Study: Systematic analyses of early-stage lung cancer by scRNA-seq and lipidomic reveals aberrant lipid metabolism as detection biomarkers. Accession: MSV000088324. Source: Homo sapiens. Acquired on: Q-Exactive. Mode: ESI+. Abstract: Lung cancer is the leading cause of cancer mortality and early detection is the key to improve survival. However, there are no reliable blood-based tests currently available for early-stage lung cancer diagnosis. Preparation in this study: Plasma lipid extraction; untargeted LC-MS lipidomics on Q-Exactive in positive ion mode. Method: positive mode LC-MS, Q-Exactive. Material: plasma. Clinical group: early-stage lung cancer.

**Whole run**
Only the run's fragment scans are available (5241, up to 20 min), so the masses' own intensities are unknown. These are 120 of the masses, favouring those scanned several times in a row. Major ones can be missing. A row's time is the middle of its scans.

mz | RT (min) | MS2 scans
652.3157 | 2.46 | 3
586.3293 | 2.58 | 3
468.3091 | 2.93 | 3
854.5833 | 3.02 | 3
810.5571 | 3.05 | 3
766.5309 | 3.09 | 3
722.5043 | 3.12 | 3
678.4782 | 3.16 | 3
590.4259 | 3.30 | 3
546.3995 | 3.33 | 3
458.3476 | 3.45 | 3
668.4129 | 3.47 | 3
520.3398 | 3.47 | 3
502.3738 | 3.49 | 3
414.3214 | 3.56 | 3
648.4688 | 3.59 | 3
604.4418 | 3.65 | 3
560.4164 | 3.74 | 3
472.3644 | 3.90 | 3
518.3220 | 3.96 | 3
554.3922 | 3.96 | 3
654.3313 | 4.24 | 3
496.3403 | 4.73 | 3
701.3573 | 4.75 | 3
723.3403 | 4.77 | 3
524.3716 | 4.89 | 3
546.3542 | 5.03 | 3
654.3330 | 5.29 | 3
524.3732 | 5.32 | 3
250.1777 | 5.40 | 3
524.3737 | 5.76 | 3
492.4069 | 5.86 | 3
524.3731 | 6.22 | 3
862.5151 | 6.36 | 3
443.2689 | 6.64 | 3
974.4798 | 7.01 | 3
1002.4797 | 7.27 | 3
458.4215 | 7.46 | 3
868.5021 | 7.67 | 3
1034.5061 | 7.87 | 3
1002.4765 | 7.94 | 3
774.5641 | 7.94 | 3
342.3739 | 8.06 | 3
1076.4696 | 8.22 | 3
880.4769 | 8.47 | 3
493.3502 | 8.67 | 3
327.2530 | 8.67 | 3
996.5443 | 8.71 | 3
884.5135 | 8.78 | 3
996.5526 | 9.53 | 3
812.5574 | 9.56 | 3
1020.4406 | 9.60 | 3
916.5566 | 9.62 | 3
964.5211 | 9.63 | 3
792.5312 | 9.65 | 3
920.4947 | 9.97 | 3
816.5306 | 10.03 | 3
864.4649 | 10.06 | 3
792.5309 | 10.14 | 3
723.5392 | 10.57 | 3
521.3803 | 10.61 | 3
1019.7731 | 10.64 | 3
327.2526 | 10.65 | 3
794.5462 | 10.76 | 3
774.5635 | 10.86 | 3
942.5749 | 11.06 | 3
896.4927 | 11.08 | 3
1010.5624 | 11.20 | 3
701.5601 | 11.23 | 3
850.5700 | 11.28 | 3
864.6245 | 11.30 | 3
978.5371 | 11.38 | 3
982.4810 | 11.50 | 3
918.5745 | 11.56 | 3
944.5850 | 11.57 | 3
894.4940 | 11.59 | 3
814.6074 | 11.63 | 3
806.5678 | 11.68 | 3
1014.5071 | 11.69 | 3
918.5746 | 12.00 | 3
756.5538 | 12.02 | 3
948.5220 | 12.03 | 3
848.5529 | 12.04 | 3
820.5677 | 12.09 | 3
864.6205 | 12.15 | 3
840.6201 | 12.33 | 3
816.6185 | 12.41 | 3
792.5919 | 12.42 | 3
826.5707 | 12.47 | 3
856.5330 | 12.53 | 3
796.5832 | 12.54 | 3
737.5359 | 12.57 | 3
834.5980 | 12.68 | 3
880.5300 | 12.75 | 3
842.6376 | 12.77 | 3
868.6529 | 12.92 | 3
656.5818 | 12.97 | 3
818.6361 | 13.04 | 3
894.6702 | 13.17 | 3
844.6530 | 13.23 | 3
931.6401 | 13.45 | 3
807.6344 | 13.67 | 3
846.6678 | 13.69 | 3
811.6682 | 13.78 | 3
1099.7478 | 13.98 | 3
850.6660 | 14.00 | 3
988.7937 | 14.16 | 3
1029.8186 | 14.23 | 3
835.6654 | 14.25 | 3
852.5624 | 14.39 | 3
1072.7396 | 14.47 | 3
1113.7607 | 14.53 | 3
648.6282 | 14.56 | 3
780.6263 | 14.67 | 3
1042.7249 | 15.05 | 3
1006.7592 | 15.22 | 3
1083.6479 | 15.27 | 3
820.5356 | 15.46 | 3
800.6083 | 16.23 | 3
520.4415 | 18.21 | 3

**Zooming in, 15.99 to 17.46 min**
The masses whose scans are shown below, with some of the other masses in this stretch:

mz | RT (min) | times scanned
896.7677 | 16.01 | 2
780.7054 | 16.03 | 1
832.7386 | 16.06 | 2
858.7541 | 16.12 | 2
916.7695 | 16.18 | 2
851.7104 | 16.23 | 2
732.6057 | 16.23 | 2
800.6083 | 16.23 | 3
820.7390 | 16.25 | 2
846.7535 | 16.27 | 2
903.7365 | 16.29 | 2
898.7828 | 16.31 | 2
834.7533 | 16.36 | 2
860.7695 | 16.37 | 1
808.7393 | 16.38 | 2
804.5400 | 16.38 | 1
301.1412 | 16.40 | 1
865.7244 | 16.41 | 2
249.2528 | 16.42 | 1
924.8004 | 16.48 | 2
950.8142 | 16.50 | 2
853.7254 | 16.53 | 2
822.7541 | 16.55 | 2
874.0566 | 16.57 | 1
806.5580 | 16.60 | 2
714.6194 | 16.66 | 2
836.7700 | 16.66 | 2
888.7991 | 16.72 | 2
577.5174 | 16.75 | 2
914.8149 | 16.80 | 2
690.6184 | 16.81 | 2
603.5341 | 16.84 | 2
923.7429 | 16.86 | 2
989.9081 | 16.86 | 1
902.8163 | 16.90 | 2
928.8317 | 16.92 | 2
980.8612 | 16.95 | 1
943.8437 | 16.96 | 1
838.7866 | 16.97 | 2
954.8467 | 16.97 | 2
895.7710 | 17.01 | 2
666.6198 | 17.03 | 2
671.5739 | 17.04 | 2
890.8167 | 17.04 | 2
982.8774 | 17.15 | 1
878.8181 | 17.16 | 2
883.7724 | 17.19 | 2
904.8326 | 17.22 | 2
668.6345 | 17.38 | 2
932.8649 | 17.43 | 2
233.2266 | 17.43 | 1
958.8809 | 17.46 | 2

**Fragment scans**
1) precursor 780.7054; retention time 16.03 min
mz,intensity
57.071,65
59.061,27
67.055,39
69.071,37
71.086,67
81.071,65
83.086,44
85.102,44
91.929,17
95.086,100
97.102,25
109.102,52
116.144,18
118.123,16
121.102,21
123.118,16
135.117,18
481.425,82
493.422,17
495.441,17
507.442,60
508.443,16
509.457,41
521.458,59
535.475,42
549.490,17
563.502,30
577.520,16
Composition C48H94NO6+; not identified further. Estimated probability 1.00. Likely class: Glycerolipids.
Assigned peaks:
  57.071: C4H9+
  67.055: C5H7+
  69.071: C5H9+
  71.086: C5H11+
  81.071: C6H9+
  83.086: C6H11+
  85.102: C6H13+
  95.086: C7H11+
  97.102: C7H13+
  109.102: C8H13+
  121.102: C9H13+
  123.118: C9H15+
  135.117: C10H15+
  481.425: C30H57O4+
  495.441: C31H59O4+
  507.442: C32H59O4+
  509.457: C32H61O4+
  521.458: C33H61O4+
  535.475: C34H63O4+
  549.490: C35H65O4+
  577.520: C37H69O4+

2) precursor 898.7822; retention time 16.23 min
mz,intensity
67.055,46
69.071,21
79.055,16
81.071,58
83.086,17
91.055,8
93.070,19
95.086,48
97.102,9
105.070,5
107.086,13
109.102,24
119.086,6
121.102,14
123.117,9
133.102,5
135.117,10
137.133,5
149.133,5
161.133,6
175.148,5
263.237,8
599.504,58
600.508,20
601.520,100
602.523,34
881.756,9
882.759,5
Level 3: TG 54:5 | C57H100O6 | [M+NH4]+.
Assigned peaks:
  67.055: C5H7+
  69.071: C5H9+
  79.055: C6H7+
  81.071: C6H9+
  83.086: C6H11+
  91.055: C7H7+
  93.070: C7H9+
  95.086: C7H11+
  97.102: C7H13+
  105.070: C8H9+
  107.086: C8H11+
  109.102: C8H13+
  119.086: C9H11+
  121.102: C9H13+
  123.117: C9H15+
  133.102: C10H13+
  135.117: C10H15+
  137.133: C10H17+
  149.133: C11H17+
  161.133: C12H17+
  175.148: C13H19+
  263.237: C18H31O+
  599.504: C39H67O4+
  601.520: C39H69O4+
  882.759: C56H100NO6+

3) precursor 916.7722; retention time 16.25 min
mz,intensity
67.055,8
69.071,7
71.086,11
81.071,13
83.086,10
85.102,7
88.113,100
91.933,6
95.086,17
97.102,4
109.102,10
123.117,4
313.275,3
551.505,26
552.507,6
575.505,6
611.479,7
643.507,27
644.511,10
Small ions: 109.102 C8H13+, 95.086 C7H11+, 88.113 C5H14N+, 85.102 C6H13+, 83.086 C6H11+, 81.071 C6H9+, 71.086 C5H11+, 69.071 C5H9+, 67.055 C5H7+.

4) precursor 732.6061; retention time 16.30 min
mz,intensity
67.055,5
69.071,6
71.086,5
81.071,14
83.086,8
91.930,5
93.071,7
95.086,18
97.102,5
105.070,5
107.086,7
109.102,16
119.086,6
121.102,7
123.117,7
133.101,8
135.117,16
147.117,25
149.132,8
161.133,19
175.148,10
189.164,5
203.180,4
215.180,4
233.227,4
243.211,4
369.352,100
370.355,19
Small ions: 135.117 C10H15+, 123.117 C9H15+, 121.102 C9H13+, 119.086 C9H11+, 109.102 C8H13+, 107.086 C8H11+, 97.102 C7H13+, 95.086 C7H11+, 93.071 C7H9+, 83.086 C6H11+, 81.071 C6H9+, 71.086 C5H11+, 69.071 C5H9+, 67.055 C5H7+.

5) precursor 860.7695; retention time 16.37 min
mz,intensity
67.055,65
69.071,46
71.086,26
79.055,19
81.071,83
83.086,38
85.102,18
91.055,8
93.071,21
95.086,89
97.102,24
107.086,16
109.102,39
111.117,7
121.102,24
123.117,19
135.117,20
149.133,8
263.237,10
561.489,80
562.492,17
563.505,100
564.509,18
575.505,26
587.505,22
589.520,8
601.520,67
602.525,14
Level 3: TG 51:3 | C54H98O6 | [M+NH4]+.
Assigned peaks:
  67.055: C5H7+
  69.071: C5H9+
  71.086: C5H11+
  79.055: C6H7+
  81.071: C6H9+
  83.086: C6H11+
  85.102: C6H13+
  91.055: C7H7+
  93.071: C7H9+
  95.086: C7H11+
  97.102: C7H13+
  107.086: C8H11+
  109.102: C8H13+
  111.117: C8H15+
  121.102: C9H13+
  123.117: C9H15+
  135.117: C10H15+
  149.133: C11H17+
  263.237: C18H31O+
  561.489: C36H65O4+
  563.505: C36H67O4+
  575.505: C37H67O4+
  587.505: C38H67O4+
  589.520: C38H69O4+
  601.520: C39H69O4+

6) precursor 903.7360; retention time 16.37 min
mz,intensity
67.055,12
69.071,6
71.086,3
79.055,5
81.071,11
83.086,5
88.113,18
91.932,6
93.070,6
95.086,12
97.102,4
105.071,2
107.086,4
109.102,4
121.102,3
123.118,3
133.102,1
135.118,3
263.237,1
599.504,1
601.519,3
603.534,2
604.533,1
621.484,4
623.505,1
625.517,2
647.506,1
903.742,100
Appears at about the same time as scan 2, and the two masses fit one molecule, C57H100O6, as [M+NH4]+ there and [M+Na]+ here. So this ion is probably C57H100NaO6+.
Assigned peaks:
  67.055: C5H7+
  69.071: C5H9+
  71.086: C5H11+
  79.055: C6H7+
  81.071: C6H9+
  83.086: C6H11+
  93.070: C7H9+
  95.086: C7H11+
  97.102: C7H13+
  105.071: C8H9+
  107.086: C8H11+
  109.102: C8H13+
  121.102: C9H13+
  123.118: C9H15+
  133.102: C10H13+
  135.118: C10H15+
  625.517: C39H70NaO4+
  647.506: C41H68NaO4+
  903.742: precursor

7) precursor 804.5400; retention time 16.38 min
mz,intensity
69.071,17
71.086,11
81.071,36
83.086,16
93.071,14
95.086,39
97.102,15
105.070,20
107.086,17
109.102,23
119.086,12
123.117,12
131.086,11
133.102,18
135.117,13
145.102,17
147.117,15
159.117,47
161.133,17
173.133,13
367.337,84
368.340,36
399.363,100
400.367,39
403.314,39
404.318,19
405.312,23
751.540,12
Small ions: 161.133 C12H17+, 159.117 C12H15+, 147.117 C11H15+, 145.102 C11H13+, 135.117 C10H15+, 133.102 C10H13+, 131.086 C10H11+, 123.117 C9H15+, 119.086 C9H11+, 109.102 C8H13+, 107.086 C8H11+, 105.070 C8H9+, 97.102 C7H13+, 95.086 C7H11+, 93.071 C7H9+, 83.086 C6H11+, 81.071 C6H9+, 71.086 C5H11+, 69.071 C5H9+.

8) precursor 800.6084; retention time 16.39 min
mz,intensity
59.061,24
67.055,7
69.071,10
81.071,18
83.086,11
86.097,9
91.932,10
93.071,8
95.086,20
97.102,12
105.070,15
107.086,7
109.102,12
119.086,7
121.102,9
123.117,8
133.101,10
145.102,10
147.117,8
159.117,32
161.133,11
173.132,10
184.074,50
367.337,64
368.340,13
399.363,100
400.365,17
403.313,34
Small ions: 161.133 C12H17+, 145.102 C11H13+, 133.101 C10H13+, 123.117 C9H15+, 121.102 C9H13+, 119.086 C9H11+, 109.102 C8H13+, 107.086 C8H11+, 105.070 C8H9+, 97.102 C7H13+, 95.086 C7H11+, 93.071 C7H9+, 86.097 C5H12N+, 83.086 C6H11+, 81.071 C6H9+, 69.071 C5H9+, 67.055 C5H7+, 59.061 C2H7N2+.

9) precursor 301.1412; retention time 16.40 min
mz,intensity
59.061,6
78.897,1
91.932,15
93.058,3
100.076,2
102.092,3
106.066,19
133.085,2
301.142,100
Small ions: 106.066 C7H8N+, 59.061 C2H7N2+.

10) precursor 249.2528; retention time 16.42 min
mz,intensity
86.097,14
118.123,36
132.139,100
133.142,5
Small ions: 132.139 C7H18NO+, 118.123 C6H16NO+.

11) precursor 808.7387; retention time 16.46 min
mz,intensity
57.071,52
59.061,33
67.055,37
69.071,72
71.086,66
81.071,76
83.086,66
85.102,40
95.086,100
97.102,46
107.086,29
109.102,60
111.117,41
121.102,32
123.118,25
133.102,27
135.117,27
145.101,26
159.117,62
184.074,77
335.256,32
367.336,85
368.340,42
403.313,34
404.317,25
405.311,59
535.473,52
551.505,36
Precursor ion composition C50H98NO6+; no structure assigned.
Assigned peaks:
  57.071: C4H9+
  67.055: C5H7+
  69.071: C5H9+
  71.086: C5H11+
  81.071: C6H9+
  83.086: C6H11+
  85.102: C6H13+
  95.086: C7H11+
  97.102: C7H13+
  107.086: C8H11+
  109.102: C8H13+
  111.117: C8H15+
  121.102: C9H13+
  123.118: C9H15+
  133.102: C10H13+
  135.117: C10H15+
  145.101: C11H13+
  159.117: C12H15+
  367.336: C27H43+
  404.317: C25H42NO3+
  535.473: C34H63O4+
  551.505: C35H67O4+

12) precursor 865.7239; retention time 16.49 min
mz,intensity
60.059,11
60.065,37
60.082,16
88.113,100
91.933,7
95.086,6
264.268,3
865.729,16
Comes out with scan 5, and together they fit one molecule, C54H98O6, as [M+NH4]+ there and [M+Na]+ here. So this ion is probably C54H98NaO6+.

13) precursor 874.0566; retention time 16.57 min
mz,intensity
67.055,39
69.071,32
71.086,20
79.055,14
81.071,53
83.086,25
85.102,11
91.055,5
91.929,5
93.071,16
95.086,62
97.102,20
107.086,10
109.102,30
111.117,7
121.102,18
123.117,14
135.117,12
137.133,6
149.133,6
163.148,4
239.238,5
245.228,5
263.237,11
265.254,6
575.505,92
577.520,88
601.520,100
Small ions: 149.133 C11H17+, 137.133 C10H17+, 135.117 C10H15+, 123.117 C9H15+, 121.102 C9H13+, 111.117 C8H15+, 109.102 C8H13+, 107.086 C8H11+, 97.102 C7H13+, 95.086 C7H11+, 93.071 C7H9+, 91.055 C7H7+, 85.102 C6H13+, 83.086 C6H11+, 81.071 C6H9+, 79.055 C6H7+, 71.086 C5H11+, 69.071 C5H9+, 67.055 C5H7+.

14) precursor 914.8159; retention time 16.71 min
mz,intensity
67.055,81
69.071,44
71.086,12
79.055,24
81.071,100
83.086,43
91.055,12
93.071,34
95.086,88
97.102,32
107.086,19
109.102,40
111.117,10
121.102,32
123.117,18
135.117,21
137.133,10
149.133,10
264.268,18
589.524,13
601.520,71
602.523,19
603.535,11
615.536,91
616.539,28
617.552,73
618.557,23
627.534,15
Lipid: TG 55:4 (C58H104O6, [M+NH4]+).
Assigned peaks:
  67.055: C5H7+
  69.071: C5H9+
  71.086: C5H11+
  79.055: C6H7+
  81.071: C6H9+
  83.086: C6H11+
  91.055: C7H7+
  93.071: C7H9+
  95.086: C7H11+
  97.102: C7H13+
  107.086: C8H11+
  109.102: C8H13+
  111.117: C8H15+
  121.102: C9H13+
  123.117: C9H15+
  135.117: C10H15+
  137.133: C10H17+
  149.133: C11H17+
  264.268: C18H34N+
  589.524: C38H69O4+
  601.520: C39H69O4+
  603.535: C39H71O4+
  615.536: C40H71O4+
  617.552: C40H73O4+
  627.534: C41H71O4+

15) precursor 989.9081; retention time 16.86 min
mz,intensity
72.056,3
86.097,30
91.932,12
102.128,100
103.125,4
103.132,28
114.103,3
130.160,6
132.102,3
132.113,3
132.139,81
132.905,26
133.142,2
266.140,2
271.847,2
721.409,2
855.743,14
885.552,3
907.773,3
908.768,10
Small ions: 132.139 C7H18NO+, 130.160 C8H20N+, 102.128 C6H16N+, 86.097 C5H12N+. Often a marker: 86.097 (leucine or isoleucine immonium); isomers are possible.

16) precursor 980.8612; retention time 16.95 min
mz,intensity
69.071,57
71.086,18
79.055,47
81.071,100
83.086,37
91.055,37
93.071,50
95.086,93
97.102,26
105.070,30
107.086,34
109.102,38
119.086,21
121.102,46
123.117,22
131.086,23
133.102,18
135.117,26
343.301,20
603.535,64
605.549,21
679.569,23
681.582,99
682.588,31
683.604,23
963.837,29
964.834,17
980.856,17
Level 3: TG 60:6 | C63H110O6 | [M+NH4]+.
Assigned peaks:
  69.071: C5H9+
  71.086: C5H11+
  79.055: C6H7+
  81.071: C6H9+
  83.086: C6H11+
  91.055: C7H7+
  93.071: C7H9+
  95.086: C7H11+
  97.102: C7H13+
  105.070: C8H9+
  107.086: C8H11+
  109.102: C8H13+
  119.086: C9H11+
  121.102: C9H13+
  123.117: C9H15+
  131.086: C10H11+
  133.102: C10H13+
  135.117: C10H15+
  343.301: C24H39O+
  603.535: C39H71O4+
  679.569: C45H75O4+
  681.582: C45H77O4+
  683.604: C45H79O4+
  963.837: C63H111O6+
  964.834: C62H110NO6+

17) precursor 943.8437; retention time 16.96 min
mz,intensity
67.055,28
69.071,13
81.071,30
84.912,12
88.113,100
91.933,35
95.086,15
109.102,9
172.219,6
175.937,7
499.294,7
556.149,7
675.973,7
Composition C59H111N2O6+; not identified further. This ion alone may not settle the call. Estimated probability 0.94.
Assigned peaks:
  67.055: C5H7+
  69.071: C5H9+
  81.071: C6H9+
  88.113: C5H14N+
  95.086: C7H11+
  109.102: C8H13+

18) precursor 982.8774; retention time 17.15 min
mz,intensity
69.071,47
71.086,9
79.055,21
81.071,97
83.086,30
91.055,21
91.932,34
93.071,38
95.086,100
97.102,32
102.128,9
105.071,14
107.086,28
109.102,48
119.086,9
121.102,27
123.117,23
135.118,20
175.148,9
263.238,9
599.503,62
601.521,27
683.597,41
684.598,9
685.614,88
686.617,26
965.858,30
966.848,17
[M+NH4]+ of TG 60:5, C63H112O6 (rule-based lipid annotation).
Assigned peaks:
  69.071: C5H9+
  71.086: C5H11+
  79.055: C6H7+
  81.071: C6H9+
  83.086: C6H11+
  91.055: C7H7+
  93.071: C7H9+
  95.086: C7H11+
  97.102: C7H13+
  102.128: C6H16N+
  105.071: C8H9+
  107.086: C8H11+
  109.102: C8H13+
  119.086: C9H11+
  121.102: C9H13+
  123.117: C9H15+
  135.118: C10H15+
  175.148: C13H19+
  263.238: C18H31O+
  599.503: C39H67O4+
  601.521: C39H69O4+
  683.597: C45H79O4+
  685.614: C45H81O4+
  965.858: C63H113O6+
  966.848: C62H112NO6+

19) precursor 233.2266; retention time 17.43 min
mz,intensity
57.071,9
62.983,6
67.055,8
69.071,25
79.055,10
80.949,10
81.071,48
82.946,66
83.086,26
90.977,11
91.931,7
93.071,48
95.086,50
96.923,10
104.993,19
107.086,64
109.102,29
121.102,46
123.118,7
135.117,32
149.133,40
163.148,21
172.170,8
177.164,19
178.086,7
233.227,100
Composition C17H29+; not identified further. Estimated probability 1.00.
Assigned peaks:
  57.071: C4H9+
  67.055: C5H7+
  69.071: C5H9+
  79.055: C6H7+
  81.071: C6H9+
  83.086: C6H11+
  93.071: C7H9+
  95.086: C7H11+
  107.086: C8H11+
  109.102: C8H13+
  121.102: C9H13+
  123.118: C9H15+
  135.117: C10H15+
  149.133: C11H17+
  163.148: C12H19+
  177.164: C13H21+
  233.227: precursor
Possible structures for C17H30O [M+H-H2O]+ (probability):
  0.11 heptadeca-7,9,12-trien-6-ol, CCCCC=CCC=CC=CC(O)CCCCC
  0.04 C=CCCCCCC(O)C=CC=CCCCCC (in silico)
  0.85 other

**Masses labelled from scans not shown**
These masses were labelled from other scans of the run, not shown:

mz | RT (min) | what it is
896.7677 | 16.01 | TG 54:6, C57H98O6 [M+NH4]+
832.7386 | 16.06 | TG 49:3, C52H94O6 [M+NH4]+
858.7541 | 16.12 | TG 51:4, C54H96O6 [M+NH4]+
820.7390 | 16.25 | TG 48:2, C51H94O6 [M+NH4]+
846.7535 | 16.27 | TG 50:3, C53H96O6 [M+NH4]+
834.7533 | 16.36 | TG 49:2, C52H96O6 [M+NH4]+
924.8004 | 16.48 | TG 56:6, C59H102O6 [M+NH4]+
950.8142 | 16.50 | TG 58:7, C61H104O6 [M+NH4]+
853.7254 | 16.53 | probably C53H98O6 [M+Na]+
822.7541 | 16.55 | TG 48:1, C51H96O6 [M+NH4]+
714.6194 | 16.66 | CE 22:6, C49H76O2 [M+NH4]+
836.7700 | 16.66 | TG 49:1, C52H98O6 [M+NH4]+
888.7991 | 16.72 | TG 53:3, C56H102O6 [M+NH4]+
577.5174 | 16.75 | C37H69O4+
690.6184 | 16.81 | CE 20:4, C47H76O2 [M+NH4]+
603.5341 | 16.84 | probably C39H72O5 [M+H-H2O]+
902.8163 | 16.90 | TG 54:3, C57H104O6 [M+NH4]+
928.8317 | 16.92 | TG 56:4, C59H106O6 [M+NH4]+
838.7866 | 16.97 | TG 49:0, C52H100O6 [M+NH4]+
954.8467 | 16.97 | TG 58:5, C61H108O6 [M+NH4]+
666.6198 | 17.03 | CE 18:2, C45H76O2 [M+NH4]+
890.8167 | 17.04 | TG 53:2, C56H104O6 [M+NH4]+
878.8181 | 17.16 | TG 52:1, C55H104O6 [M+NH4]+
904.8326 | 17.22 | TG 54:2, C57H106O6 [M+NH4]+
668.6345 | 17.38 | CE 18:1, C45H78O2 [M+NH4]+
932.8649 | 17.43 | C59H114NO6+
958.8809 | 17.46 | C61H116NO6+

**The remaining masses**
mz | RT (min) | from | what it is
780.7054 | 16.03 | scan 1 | C48H94NO6+
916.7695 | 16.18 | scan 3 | unassigned
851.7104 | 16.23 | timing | probably [M+Na]+ of the molecule that gives 846.7535 (TG 50:3)
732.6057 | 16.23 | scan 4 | unassigned
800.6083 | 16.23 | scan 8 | unassigned
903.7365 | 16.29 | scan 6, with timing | probably [M+Na]+ of the molecule that gives 898.7828 (TG 54:5)
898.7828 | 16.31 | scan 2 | TG 54:5, C57H100O6 [M+NH4]+
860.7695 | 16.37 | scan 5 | TG 51:3, C54H98O6 [M+NH4]+
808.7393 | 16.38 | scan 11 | C50H98NO6+
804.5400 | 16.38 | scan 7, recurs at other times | unassigned (perhaps background, or a peak's tail)
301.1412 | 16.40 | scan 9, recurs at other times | unassigned (perhaps background, or a peak's tail)
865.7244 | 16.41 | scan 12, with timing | probably [M+Na]+ of the molecule that gives 860.7695 (TG 51:3)
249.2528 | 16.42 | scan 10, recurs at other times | unassigned (perhaps background, or a peak's tail)
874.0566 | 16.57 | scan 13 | unassigned
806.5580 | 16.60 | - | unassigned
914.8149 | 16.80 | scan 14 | TG 55:4, C58H104O6 [M+NH4]+
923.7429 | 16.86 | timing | probably [M+K]+ of the molecule that gives 902.8163 (TG 54:3)
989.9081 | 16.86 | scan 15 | unassigned
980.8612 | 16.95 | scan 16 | TG 60:6, C63H110O6 [M+NH4]+
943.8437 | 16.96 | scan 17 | probably C59H111N2O6+
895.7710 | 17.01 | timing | probably [M+Na]+ of the molecule that gives 890.8167 (TG 53:2)
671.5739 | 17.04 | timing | probably [M+Na]+ of the molecule that gives 666.6198 (CE 18:2)
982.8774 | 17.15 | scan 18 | TG 60:5, C63H112O6 [M+NH4]+
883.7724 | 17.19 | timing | probably [M+Na]+ of the molecule that gives 878.8181 (TG 52:1)
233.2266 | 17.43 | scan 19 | C17H29+

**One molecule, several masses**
- At 16.27 min, 2 masses probably come from one molecule, TG 50:3 (C53H96O6): 846.7535 [M+NH4]+ and 851.7104 [M+Na]+.
- At 16.31 min, 2 masses probably come from one molecule, TG 54:5 (C57H100O6): 898.7828 [M+NH4]+ and 903.7365 [M+Na]+.
- At 16.37 min, 2 masses probably come from one molecule, TG 51:3 (C54H98O6): 860.7695 [M+NH4]+ and 865.7244 [M+Na]+.
- At 16.90 min, 2 masses probably come from one molecule, TG 54:3 (C57H104O6): 902.8163 [M+NH4]+ and 923.7429 [M+K]+.
- At 17.03 min, 2 masses probably come from one molecule, CE 18:2 (C45H76O2): 666.6198 [M+NH4]+ and 671.5739 [M+Na]+.
- At 17.04 min, 2 masses probably come from one molecule, TG 53:2 (C56H104O6): 890.8167 [M+NH4]+ and 895.7710 [M+Na]+.
- At 17.16 min, 2 masses probably come from one molecule, TG 52:1 (C55H104O6): 878.8181 [M+NH4]+ and 883.7724 [M+Na]+.